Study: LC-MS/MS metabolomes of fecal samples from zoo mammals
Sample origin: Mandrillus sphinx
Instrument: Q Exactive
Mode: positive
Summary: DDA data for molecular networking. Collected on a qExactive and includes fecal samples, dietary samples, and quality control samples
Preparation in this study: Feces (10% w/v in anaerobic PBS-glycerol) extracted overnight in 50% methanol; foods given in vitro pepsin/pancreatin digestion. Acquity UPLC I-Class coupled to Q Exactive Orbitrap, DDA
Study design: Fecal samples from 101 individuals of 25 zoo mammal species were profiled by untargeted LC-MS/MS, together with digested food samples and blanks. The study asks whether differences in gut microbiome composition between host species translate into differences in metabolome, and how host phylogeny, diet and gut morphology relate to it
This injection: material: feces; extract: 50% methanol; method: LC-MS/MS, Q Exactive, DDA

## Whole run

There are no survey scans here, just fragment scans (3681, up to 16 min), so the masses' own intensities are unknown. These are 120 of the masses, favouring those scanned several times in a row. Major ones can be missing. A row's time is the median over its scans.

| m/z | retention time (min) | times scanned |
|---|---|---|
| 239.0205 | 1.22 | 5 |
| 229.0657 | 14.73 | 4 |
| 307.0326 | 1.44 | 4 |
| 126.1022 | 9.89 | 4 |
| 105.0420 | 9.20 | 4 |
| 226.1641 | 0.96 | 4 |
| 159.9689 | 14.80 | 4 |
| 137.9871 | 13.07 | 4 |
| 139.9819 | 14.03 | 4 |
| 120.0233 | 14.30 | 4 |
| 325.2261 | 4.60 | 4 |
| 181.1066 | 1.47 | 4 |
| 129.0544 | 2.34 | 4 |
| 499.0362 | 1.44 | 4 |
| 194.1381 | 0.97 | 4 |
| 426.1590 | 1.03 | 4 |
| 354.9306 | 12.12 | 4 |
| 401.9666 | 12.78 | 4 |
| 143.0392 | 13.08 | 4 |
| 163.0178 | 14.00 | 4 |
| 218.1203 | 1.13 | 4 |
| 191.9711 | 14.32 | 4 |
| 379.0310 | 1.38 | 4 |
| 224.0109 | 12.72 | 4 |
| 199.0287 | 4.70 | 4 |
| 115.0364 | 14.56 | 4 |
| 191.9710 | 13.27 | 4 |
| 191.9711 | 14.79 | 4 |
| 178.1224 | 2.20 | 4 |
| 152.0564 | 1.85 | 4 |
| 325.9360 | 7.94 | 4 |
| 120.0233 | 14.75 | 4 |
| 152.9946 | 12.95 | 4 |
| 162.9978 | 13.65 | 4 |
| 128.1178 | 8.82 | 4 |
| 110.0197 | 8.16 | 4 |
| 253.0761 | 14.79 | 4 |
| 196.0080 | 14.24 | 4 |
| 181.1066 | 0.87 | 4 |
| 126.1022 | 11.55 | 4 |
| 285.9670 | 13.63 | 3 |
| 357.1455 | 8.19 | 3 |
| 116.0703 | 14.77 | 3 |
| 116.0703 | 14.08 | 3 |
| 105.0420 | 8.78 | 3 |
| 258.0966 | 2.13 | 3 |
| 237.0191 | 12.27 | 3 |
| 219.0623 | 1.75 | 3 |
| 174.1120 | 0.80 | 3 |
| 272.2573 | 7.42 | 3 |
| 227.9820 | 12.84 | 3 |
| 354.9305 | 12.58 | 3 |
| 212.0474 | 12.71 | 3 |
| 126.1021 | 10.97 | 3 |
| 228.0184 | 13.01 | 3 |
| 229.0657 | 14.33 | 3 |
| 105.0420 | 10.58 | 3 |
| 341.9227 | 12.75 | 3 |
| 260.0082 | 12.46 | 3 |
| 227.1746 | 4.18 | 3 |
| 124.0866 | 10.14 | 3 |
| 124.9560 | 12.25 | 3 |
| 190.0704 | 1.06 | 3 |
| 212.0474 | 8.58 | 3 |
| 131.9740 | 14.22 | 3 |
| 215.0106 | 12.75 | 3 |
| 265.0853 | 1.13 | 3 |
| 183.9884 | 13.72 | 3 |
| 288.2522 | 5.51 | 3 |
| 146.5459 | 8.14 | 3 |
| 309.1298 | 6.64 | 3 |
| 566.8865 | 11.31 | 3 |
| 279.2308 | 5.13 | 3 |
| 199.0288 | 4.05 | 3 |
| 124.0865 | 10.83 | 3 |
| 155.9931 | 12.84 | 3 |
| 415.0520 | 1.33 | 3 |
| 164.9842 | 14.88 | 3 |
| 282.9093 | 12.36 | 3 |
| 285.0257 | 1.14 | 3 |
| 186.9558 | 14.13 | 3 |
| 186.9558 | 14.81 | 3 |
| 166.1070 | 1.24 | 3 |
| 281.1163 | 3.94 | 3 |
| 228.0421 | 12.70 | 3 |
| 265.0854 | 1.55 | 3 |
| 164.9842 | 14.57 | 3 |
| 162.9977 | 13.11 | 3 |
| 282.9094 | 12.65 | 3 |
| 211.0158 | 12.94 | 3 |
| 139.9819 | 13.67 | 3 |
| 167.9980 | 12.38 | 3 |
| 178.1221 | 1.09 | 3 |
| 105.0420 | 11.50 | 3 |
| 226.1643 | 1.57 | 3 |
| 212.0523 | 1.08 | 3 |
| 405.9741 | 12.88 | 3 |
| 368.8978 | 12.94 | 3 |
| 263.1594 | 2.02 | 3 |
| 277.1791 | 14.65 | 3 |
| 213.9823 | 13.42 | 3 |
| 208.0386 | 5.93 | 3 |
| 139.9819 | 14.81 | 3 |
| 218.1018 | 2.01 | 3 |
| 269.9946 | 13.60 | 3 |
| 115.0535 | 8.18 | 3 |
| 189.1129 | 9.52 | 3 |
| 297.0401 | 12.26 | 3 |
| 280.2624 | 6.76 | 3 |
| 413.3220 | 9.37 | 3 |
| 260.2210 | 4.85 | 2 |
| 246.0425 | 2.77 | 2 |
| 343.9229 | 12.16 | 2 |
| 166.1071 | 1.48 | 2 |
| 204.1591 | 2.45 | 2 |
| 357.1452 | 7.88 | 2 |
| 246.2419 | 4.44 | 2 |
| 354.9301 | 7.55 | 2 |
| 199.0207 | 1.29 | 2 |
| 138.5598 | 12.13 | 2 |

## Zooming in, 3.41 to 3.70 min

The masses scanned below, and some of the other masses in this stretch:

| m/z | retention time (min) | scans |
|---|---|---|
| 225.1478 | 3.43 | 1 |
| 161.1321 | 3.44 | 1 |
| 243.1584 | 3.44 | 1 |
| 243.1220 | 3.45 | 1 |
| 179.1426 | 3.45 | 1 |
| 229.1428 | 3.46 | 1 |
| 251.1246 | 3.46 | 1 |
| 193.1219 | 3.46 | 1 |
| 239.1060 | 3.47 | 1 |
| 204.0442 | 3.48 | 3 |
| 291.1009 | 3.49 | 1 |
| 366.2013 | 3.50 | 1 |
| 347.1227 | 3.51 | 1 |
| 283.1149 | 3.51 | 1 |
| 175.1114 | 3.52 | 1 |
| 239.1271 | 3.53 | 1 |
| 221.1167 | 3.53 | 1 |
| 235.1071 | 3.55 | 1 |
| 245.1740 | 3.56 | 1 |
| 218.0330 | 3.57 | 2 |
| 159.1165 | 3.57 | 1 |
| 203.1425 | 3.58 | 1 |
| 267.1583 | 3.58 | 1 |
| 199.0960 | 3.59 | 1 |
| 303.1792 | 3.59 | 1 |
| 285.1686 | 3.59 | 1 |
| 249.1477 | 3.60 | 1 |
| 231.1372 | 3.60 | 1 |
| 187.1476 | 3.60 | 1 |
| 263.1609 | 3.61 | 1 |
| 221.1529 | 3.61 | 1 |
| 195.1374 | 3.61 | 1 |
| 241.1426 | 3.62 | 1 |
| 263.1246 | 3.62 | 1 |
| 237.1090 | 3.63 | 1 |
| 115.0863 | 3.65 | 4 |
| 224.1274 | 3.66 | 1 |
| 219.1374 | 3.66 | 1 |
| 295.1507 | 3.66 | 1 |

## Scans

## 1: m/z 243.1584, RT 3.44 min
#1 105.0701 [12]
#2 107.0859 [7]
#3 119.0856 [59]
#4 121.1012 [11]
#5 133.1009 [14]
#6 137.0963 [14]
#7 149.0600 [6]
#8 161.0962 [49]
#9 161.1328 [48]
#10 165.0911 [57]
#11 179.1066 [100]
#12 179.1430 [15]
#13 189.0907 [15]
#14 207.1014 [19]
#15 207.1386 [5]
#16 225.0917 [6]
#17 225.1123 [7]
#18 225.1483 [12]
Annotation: C13H23O4+; most likely C13H22O4 as [M+H]+. No structure assigned.
Annotated peaks: 225.1483 C13H21O3+ loss of H2O; 207.1386 C13H19O2+ loss of 2 H2O; 179.1430 C12H19O+ loss of CH2O2 + H2O; 179.1066 C11H15O2+; 165.0911 C10H13O2+; 161.1328 C12H17+; 161.0962 C11H13O+; 137.0963 C9H13O+ loss of C4H10O3; 133.1009 C10H13+; 121.1012 C9H13+ loss of C4H10O4; 119.0856 C9H11+; 107.0859 C8H11+ loss of C5H12O4; 105.0701 C8H9+

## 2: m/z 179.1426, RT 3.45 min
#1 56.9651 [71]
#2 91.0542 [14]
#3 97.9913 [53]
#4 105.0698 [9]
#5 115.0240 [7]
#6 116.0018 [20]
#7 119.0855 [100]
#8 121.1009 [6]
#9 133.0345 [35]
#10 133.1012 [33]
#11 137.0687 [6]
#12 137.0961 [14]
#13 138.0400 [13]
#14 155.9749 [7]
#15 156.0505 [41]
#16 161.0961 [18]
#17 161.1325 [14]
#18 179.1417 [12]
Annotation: The ion is C12H19O+. Much of the strong signal is not assigned to this ion.

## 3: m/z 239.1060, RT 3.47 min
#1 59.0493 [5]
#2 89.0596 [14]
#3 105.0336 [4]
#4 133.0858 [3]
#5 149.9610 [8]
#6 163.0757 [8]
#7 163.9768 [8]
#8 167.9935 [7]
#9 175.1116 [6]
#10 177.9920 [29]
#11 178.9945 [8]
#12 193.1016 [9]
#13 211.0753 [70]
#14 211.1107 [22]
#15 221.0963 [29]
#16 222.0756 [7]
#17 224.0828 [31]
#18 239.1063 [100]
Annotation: The ion is C16H15O2+.
Annotated peaks: 239.1063 C16H15O2+ precursor; 224.0828 C15H12O2+•; 221.0963 C16H13O+ loss of H2O; 211.0753 C14H11O2+ loss of C2H4; 193.1016 C15H13+ loss of CH2O2; 163.0757 C10H11O2+ loss of C6H4; 105.0336 C7H5O+ loss of C9H10O; 59.0493 C3H7O+ loss of C13H8O

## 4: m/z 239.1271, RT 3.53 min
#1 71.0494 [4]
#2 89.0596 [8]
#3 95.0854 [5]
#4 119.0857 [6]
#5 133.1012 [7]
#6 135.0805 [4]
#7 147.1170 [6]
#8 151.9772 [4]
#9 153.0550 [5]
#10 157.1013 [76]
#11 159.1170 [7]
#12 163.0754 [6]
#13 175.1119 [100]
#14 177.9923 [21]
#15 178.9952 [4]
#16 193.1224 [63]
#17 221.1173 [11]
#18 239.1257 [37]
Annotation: C13H19O4+; most likely C13H18O4 as [M+H]+. No structure assigned.
Annotated peaks: 239.1257 C13H19O4+ precursor; 221.1173 C13H17O3+ loss of H2O; 193.1224 C12H17O2+ loss of CH2O2; 175.1119 C12H15O+ loss of CH2O2 + H2O; 163.0754 C10H11O2+ loss of C3H8O2; 159.1170 C12H15+ loss of CH4O4; 157.1013 C12H13+; 153.0550 C8H9O3+ loss of C5H10O; 147.1170 C11H15+ loss of C2H4O4; 135.0805 C9H11O+ loss of C4H8O3; 133.1012 C10H13+ loss of C3H6O4; 119.0857 C9H11+ loss of C4H8O4; 95.0854 C7H11+ loss of C6H8O4; 89.0596 C4H9O2+ loss of C9H10O2; 71.0494 C4H7O+ loss of C9H12O3

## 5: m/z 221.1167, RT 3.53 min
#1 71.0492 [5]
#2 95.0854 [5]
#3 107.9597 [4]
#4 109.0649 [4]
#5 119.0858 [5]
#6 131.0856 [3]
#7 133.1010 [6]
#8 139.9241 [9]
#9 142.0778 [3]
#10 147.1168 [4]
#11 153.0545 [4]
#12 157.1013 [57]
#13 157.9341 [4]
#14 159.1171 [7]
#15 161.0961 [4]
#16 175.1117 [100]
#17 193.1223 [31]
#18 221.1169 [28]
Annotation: Elutes with scan 4, and the two masses fit one molecule, C13H18O4, as [M+H]+ there and [M+H-H2O]+ here. The ion is then C13H17O3+.
Annotated peaks: 221.1169 C13H17O3+ precursor; 193.1223 C12H17O2+ loss of CO; 175.1117 C12H15O+ loss of CH2O2; 161.0961 C11H13O+ loss of C2H4O2; 159.1171 C12H15+ loss of CH2O3; 157.1013 C12H13+ loss of CH2O2 + H2O; 147.1168 C11H15+ loss of C2H2O3; 133.1010 C10H13+ loss of C3H4O3; 119.0858 C9H11+ loss of C4H6O3; 95.0854 C7H11+ loss of C6H6O3; 71.0492 C4H7O+ loss of C9H10O2
Structure candidates, most likely first: CC12CCC(O)C(C)(C(=O)O)C1=CCCC2=O as [M+H-H2O]+: 0.06; CC1=C2CCCC3COC(=O)C23CCC1=O as [M+H]+: 0.04; not listed: 0.90

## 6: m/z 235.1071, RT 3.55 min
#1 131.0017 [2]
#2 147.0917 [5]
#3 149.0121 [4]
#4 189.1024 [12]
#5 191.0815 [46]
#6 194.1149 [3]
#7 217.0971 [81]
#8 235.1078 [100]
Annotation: [M+H]+ of C12H14N2O3; best candidate, uncertain: 4-(2-hydroxyethyl)-6,7-dimethyl-1H-quinoxaline-2,3-dione, Cc1cc2[nH]c(=O)c(=O)n(CCO)c2cc1C.
Annotated peaks: 235.1078 C12H15N2O3+ precursor; 217.0971 C12H13N2O2+ loss of H2O; 191.0815 C10H11N2O2+ loss of C2H4O; 189.1024 C11H13N2O+ loss of CH2O2; 147.0917 C9H11N2+ loss of C3H4O3
Structure candidates for C12H14N2O3 [M+H]+, most likely first: 4-(2-hydroxyethyl)-6,7-dimethyl-1H-quinoxaline-2,3-dione, Cc1cc2[nH]c(=O)c(=O)n(CCO)c2cc1C: 0.55; not listed: 0.45

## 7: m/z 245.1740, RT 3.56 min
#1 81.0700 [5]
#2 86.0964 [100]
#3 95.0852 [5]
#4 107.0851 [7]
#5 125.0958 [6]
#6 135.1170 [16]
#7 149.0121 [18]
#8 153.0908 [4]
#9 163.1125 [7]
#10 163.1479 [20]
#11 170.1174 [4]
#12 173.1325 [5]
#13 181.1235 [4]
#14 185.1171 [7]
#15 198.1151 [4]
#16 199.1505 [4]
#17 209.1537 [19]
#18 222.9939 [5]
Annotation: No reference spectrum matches. Formula: undetermined. Neutral losses: 2 H2O to 209.1537. Low-mass fragments fit 125.0958 C8H13O+, 86.0964 C5H12N+, 81.0700 C6H9+. Possible markers: 86.0964 (leucine or isoleucine immonium).

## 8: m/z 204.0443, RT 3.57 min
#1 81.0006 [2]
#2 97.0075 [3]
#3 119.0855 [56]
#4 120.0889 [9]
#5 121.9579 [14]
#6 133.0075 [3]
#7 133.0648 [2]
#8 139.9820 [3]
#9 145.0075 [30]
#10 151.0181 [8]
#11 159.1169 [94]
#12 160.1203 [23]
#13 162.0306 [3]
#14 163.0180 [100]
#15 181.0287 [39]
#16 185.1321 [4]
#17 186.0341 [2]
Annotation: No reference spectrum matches. Formula: undetermined.

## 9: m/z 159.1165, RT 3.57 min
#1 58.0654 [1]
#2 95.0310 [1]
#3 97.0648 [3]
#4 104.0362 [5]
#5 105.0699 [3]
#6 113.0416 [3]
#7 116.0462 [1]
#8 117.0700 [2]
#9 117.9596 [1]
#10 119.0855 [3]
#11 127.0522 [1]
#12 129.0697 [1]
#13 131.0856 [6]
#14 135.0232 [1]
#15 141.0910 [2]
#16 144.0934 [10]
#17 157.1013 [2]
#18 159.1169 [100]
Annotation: The ion is C12H15+. May be an in-source fragment.
Annotated peaks: 159.1169 C12H15+ precursor; 144.0934 C11H12+•; 131.0856 C10H11+ loss of C2H4; 129.0697 C10H9+ loss of C2H6; 119.0855 C9H11+ loss of C3H4; 117.0700 C9H9+ loss of C3H6; 105.0699 C8H9+ loss of C4H6

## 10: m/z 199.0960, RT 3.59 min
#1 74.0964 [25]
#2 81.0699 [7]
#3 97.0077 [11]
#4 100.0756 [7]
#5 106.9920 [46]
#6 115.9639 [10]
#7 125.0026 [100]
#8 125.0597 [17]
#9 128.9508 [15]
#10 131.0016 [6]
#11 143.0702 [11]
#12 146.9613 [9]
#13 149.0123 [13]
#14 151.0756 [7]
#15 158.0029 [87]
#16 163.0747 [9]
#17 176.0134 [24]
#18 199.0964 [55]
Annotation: Best ion formula, uncertain: C10H15O4+. This ion alone may not settle the call. Much of the strong signal is not assigned to this ion.

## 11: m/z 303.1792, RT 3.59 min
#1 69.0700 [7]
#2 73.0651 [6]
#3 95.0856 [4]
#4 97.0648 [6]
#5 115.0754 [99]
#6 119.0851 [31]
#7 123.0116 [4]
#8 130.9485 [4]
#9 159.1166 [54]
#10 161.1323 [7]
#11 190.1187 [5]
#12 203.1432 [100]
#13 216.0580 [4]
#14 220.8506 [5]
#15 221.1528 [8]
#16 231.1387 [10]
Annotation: C15H27O6+; most likely C15H26O6 as [M+H]+. No structure assigned.
Annotated peaks: 231.1387 C15H19O2+; 221.1528 C14H21O2+; 203.1432 C14H19O+; 161.1323 C12H17+; 159.1166 C12H15+; 119.0851 C9H11+; 115.0754 C6H11O2+ loss of C9H16O4; 97.0648 C6H9O+; 95.0856 C7H11+; 73.0651 C4H9O+; 69.0700 C5H9+

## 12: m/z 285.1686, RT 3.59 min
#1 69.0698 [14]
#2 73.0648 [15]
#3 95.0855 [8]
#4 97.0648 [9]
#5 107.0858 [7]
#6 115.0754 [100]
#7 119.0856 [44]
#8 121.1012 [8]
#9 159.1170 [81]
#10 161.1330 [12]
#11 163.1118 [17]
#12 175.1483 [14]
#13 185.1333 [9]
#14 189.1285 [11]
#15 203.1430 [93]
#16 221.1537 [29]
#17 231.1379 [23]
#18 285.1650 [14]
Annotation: Elutes with scan 11, and together they fit one molecule, C15H26O6, as [M+H]+ there and [M+H-H2O]+ here. That would make the ion C15H25O5+.
Annotated peaks: 231.1379 C15H19O2+ loss of 3 H2O; 221.1537 C14H21O2+ loss of CH2O2 + H2O; 203.1430 C14H19O+; 185.1333 C14H17+; 175.1483 C13H19+ loss of C2H6O5; 163.1118 C11H15O+ loss of C4H10O4; 161.1330 C12H17+ loss of C3H8O5; 159.1170 C12H15+; 121.1012 C9H13+ loss of C6H12O5; 119.0856 C9H11+ loss of C6H14O5; 115.0754 C6H11O2+ loss of C9H14O3; 107.0858 C8H11+ loss of C7H14O5; 97.0648 C6H9O+ loss of C9H16O4; 95.0855 C7H11+ loss of C8H14O5; 73.0648 C4H9O+; 69.0698 C5H9+

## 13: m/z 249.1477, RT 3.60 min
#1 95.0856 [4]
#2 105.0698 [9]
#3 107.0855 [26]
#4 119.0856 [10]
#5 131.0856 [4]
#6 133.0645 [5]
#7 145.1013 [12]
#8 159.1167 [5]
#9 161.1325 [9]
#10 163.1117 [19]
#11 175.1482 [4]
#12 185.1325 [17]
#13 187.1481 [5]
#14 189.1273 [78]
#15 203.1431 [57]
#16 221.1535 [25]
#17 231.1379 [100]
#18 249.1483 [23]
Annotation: The ion is C15H21O3+. Class: Prenol lipids.
Annotated peaks: 249.1483 C15H21O3+ precursor; 231.1379 C15H19O2+ loss of H2O; 221.1535 C14H21O2+ loss of CO; 203.1431 C14H19O+ loss of CH2O2; 189.1273 C13H17O+ loss of C2H4O2; 187.1481 C14H19+ loss of CH2O3; 185.1325 C14H17+ loss of CH2O2 + H2O; 175.1482 C13H19+ loss of C2H2O3; 163.1117 C11H15O+ loss of C4H6O2; 161.1325 C12H17+ loss of C3H4O3; 159.1167 C12H15+ loss of C3H6O3; 145.1013 C11H13+ loss of C4H8O3; 133.0645 C9H9O+ loss of C6H12O2; 131.0856 C10H11+ loss of C5H10O3; 119.0856 C9H11+ loss of C6H10O3; 107.0855 C8H11+ loss of C7H10O3; 105.0698 C8H9+ loss of C7H12O3; 95.0856 C7H11+ loss of C8H10O3

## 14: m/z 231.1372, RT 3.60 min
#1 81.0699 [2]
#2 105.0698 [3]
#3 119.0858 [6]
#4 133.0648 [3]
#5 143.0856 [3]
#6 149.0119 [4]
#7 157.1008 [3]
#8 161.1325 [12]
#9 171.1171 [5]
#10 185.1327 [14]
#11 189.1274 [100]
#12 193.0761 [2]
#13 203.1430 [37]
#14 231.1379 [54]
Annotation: The ion is C15H19O2+.
Annotated peaks: 231.1379 C15H19O2+ precursor; 203.1430 C14H19O+ loss of CO; 189.1274 C13H17O+ loss of C2H2O; 185.1327 C14H17+ loss of CH2O2; 171.1171 C13H15+ loss of C2H4O2; 161.1325 C12H17+ loss of C3H2O2; 119.0858 C9H11+ loss of C6H8O2

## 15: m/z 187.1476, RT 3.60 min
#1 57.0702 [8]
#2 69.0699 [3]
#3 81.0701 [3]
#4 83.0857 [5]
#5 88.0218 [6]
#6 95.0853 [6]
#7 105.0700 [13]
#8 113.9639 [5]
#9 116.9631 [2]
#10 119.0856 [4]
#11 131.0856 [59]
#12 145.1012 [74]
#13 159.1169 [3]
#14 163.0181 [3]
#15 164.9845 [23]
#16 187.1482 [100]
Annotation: The ion is C14H19+.
Annotated peaks: 187.1482 C14H19+ precursor; 145.1012 C11H13+ loss of C3H6; 131.0856 C10H11+ loss of C4H8; 119.0856 C9H11+ loss of C5H8; 105.0700 C8H9+ loss of C6H10; 95.0853 C7H11+ loss of C7H8; 83.0857 C6H11+ loss of C8H8; 81.0701 C6H9+ loss of C8H10; 57.0702 C4H9+ loss of C10H10

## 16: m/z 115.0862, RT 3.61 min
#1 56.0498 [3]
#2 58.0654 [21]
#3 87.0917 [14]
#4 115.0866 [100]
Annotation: [M+H]+ of C5H10N2O; best candidate, uncertain: 1,3-Dimethyl-2-imidazolidinone, CN1CCN(C)C1=O.
Annotated peaks: 115.0866 C5H11N2O+ precursor; 87.0917 C4H11N2+ loss of CO; 58.0654 C3H8N+ loss of C2H3NO; 56.0498 C3H6N+ loss of C2H5NO
Structure candidates for C5H10N2O [M+H]+, most likely first: 1,3-Dimethyl-2-imidazolidinone, CN1CCN(C)C1=O: 0.68; 1-methylpiperazin-2-one, CN1CCNCC1=O: 0.07; not listed: 0.25

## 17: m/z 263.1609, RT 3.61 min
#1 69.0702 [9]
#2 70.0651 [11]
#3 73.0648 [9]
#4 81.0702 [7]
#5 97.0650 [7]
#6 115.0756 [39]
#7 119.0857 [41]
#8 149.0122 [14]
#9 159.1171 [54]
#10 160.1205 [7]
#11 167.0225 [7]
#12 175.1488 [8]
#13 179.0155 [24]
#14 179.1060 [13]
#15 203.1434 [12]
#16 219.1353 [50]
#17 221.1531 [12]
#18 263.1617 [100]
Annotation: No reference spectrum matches. Formula: undetermined. Low-mass fragments fit 115.0756 C6H11O2+, 97.0650 C6H9O+, 81.0702 C6H9+, 73.0648 C4H9O+, 70.0651 C4H8N+, 69.0702 C5H9+. Possible markers: 70.0651 (proline immonium).

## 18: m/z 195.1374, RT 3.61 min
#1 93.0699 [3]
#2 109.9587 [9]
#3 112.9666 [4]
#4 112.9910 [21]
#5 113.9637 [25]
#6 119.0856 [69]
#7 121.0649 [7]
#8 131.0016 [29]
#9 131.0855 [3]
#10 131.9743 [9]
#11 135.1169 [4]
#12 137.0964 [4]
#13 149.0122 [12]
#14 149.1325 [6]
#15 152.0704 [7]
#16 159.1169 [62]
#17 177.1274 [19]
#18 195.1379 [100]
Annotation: C12H19O2+; most likely C12H18O2 as [M+H]+. No structure assigned.
Annotated peaks: 195.1379 C12H19O2+ precursor; 177.1274 C12H17O+ loss of H2O; 159.1169 C12H15+ loss of 2 H2O; 149.1325 C11H17+ loss of CH2O2; 137.0964 C9H13O+ loss of C3H6O; 135.1169 C10H15+ loss of C2H4O2; 131.0855 C10H11+; 121.0649 C8H9O+ loss of C4H10O; 119.0856 C9H11+ loss of C3H8O2; 93.0699 C7H9+ loss of C5H10O2

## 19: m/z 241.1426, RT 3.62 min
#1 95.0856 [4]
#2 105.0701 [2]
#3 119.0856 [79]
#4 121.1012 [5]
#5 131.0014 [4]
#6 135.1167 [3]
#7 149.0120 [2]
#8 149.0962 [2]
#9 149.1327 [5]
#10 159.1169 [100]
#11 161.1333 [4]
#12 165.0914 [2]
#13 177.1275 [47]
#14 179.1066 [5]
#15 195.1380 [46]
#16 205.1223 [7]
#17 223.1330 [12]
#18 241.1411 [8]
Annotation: C13H21O4+; most likely C13H20O4 as [M+H]+. No structure assigned.
Annotated peaks: 241.1411 C13H21O4+ precursor; 223.1330 C13H19O3+ loss of H2O; 205.1223 C13H17O2+ loss of 2 H2O; 195.1380 C12H19O2+ loss of CH2O2; 179.1066 C11H15O2+ loss of C2H6O2; 177.1275 C12H17O+ loss of CH2O2 + H2O; 161.1333 C12H17+ loss of CH4O4; 159.1169 C12H15+; 149.1327 C11H17+ loss of C2H4O4; 121.1012 C9H13+ loss of C4H8O4; 119.0856 C9H11+ loss of C4H10O4; 95.0856 C7H11+ loss of C6H10O4

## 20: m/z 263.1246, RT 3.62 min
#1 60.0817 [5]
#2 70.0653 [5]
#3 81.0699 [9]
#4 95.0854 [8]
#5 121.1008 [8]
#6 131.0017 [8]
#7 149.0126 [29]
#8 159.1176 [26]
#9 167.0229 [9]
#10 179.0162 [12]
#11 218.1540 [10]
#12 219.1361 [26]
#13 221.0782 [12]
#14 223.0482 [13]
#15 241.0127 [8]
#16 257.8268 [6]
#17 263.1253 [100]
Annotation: Comes out with scan 19, and the two masses fit one molecule, C13H20O4, as [M+H]+ there and [M+Na]+ here. Without that clue: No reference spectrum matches. Formula: undetermined. Neutral losses: C3H6 to 221.0782, CO2 to 219.1361. Low-mass fragments fit 121.1008 C9H13+, 95.0854 C7H11+, 81.0699 C6H9+, 70.0653 C4H8N+. Possible markers: 70.0653 (proline immonium).

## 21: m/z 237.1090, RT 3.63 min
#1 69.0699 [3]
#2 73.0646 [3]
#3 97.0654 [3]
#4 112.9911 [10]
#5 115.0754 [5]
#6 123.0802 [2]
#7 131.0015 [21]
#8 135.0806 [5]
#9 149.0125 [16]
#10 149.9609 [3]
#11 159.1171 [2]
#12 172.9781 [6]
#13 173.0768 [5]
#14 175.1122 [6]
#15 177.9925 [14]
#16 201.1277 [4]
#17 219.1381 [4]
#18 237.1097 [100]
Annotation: The ion is C11H18NaO4+. This ion alone may not settle the call.

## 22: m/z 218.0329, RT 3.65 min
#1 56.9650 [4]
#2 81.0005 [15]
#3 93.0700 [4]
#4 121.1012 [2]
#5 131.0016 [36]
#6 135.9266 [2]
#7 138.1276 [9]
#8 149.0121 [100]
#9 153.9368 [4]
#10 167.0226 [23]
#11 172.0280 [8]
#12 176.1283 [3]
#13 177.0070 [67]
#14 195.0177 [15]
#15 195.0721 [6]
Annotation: Reads as metal adduct ion.

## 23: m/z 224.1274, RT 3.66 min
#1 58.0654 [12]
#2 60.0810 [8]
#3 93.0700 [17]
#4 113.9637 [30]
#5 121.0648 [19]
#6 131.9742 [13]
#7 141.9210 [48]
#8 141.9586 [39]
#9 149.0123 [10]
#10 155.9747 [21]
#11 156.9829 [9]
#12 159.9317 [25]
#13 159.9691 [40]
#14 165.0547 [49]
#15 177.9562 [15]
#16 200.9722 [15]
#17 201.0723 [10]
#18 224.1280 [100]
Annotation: The ion is C12H18NO3+. A better scan would help confirm this. Much of the strong signal is not assigned to this ion.

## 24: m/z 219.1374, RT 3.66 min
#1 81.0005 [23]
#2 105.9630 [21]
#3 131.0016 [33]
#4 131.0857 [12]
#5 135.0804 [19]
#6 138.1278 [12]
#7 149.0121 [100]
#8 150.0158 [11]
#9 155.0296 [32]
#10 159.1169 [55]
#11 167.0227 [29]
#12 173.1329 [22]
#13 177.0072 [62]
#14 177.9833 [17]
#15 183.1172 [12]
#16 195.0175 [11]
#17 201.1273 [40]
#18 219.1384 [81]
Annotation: Best ion formula, uncertain: C14H19O2+. Much of the strong signal is not assigned to this ion.

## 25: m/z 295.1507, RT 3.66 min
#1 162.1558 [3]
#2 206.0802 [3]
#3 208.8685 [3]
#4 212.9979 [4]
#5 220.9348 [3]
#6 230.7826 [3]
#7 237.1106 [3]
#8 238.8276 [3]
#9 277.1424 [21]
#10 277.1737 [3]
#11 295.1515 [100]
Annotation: Best ion formula, uncertain: C14H24NaO5+. A better scan would help confirm this.

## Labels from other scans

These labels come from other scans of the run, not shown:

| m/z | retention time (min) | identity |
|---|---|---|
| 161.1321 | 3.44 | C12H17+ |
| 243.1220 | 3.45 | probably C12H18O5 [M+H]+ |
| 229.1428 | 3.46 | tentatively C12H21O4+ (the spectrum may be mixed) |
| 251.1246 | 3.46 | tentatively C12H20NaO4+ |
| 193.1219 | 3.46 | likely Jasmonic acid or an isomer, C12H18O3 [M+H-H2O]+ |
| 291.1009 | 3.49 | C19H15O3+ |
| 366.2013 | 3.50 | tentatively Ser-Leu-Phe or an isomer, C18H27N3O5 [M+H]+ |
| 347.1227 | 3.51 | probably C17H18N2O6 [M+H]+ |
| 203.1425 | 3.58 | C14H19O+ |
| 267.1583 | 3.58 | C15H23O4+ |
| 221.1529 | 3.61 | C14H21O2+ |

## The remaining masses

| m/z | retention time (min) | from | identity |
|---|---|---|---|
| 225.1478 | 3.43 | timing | probably [M+H-H2O]+ of the molecule that gives 243.1584 (C13H22O4) |
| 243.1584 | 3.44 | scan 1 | probably C13H22O4 [M+H]+ |
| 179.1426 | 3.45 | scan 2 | probably C12H19O+ (the spectrum may be mixed) |
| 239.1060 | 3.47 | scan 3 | C16H15O2+ |
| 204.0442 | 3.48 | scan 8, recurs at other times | no label (perhaps background, or a peak's tail) |
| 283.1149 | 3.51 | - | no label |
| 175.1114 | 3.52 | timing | probably [M+H-2H2O]+ of the molecule that gives 193.1219 (likely Jasmonic acid or an isomer) |
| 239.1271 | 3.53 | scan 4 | probably C13H18O4 [M+H]+ |
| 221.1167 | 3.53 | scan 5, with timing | probably [M+H-H2O]+ of the molecule that gives 239.1271 (C13H18O4) |
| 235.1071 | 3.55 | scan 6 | tentatively 4-(2-hydroxyethyl)-6,7-dimethyl-1H-quinoxaline-2,3-dione, C12H14N2O3 [M+H]+ |
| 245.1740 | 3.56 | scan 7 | no label |
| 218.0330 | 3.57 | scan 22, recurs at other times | probably a metal adduct ion (perhaps background, or a peak's tail) |
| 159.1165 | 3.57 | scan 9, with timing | probably [M+H-2H2O]+ of the molecule that gives 195.1374 (C12H18O2) |
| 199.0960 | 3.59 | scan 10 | tentatively C10H15O4+ (the spectrum may be mixed) |
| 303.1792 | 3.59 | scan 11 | probably C15H26O6 [M+H]+ |
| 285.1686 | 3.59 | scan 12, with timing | probably [M+H-H2O]+ of the molecule that gives 303.1792 (C15H26O6) |
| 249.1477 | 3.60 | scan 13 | C15H21O3+ |
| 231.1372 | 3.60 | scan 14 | C15H19O2+ |
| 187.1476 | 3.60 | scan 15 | C14H19+ |
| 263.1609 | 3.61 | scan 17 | no label |
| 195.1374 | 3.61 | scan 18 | probably C12H18O2 [M+H]+ |
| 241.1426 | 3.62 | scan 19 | probably C13H20O4 [M+H]+ |
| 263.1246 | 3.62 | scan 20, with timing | probably [M+Na]+ of the molecule that gives 241.1426 (C13H20O4) |
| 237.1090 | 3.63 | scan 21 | probably C11H18NaO4+ |
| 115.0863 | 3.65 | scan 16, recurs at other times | tentatively 1,3-Dimethyl-2-imidazolidinone, C5H10N2O [M+H]+ (perhaps background, or a peak's tail) |
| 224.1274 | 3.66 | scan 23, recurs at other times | probably C12H18NO3+ (the spectrum may be mixed) (perhaps background, or a peak's tail) |
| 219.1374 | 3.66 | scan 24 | tentatively C14H19O2+ (the spectrum may be mixed) |
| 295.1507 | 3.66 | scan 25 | tentatively C14H24NaO5+ |

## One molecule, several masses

- At 3.44 min, 2 masses probably come from one molecule, C13H22O4: 243.1584 [M+H]+ and 225.1478 [M+H-H2O]+.
- At 3.46 min, 2 masses probably come from one molecule, likely Jasmonic acid or an isomer (C12H18O3): 193.1219 [M+H-H2O]+ and 175.1114 [M+H-2H2O]+.
- At 3.53 min, 2 masses probably come from one molecule, C13H18O4: 239.1271 [M+H]+ and 221.1167 [M+H-H2O]+.
- At 3.59 min, 2 masses probably come from one molecule, C15H26O6: 303.1792 [M+H]+ and 285.1686 [M+H-H2O]+.
- At 3.61 min, 2 masses probably come from one molecule, C12H18O2: 195.1374 [M+H]+ and 159.1165 [M+H-2H2O]+.
- At 3.62 min, 2 masses probably come from one molecule, C13H20O4: 241.1426 [M+H]+ and 263.1246 [M+Na]+.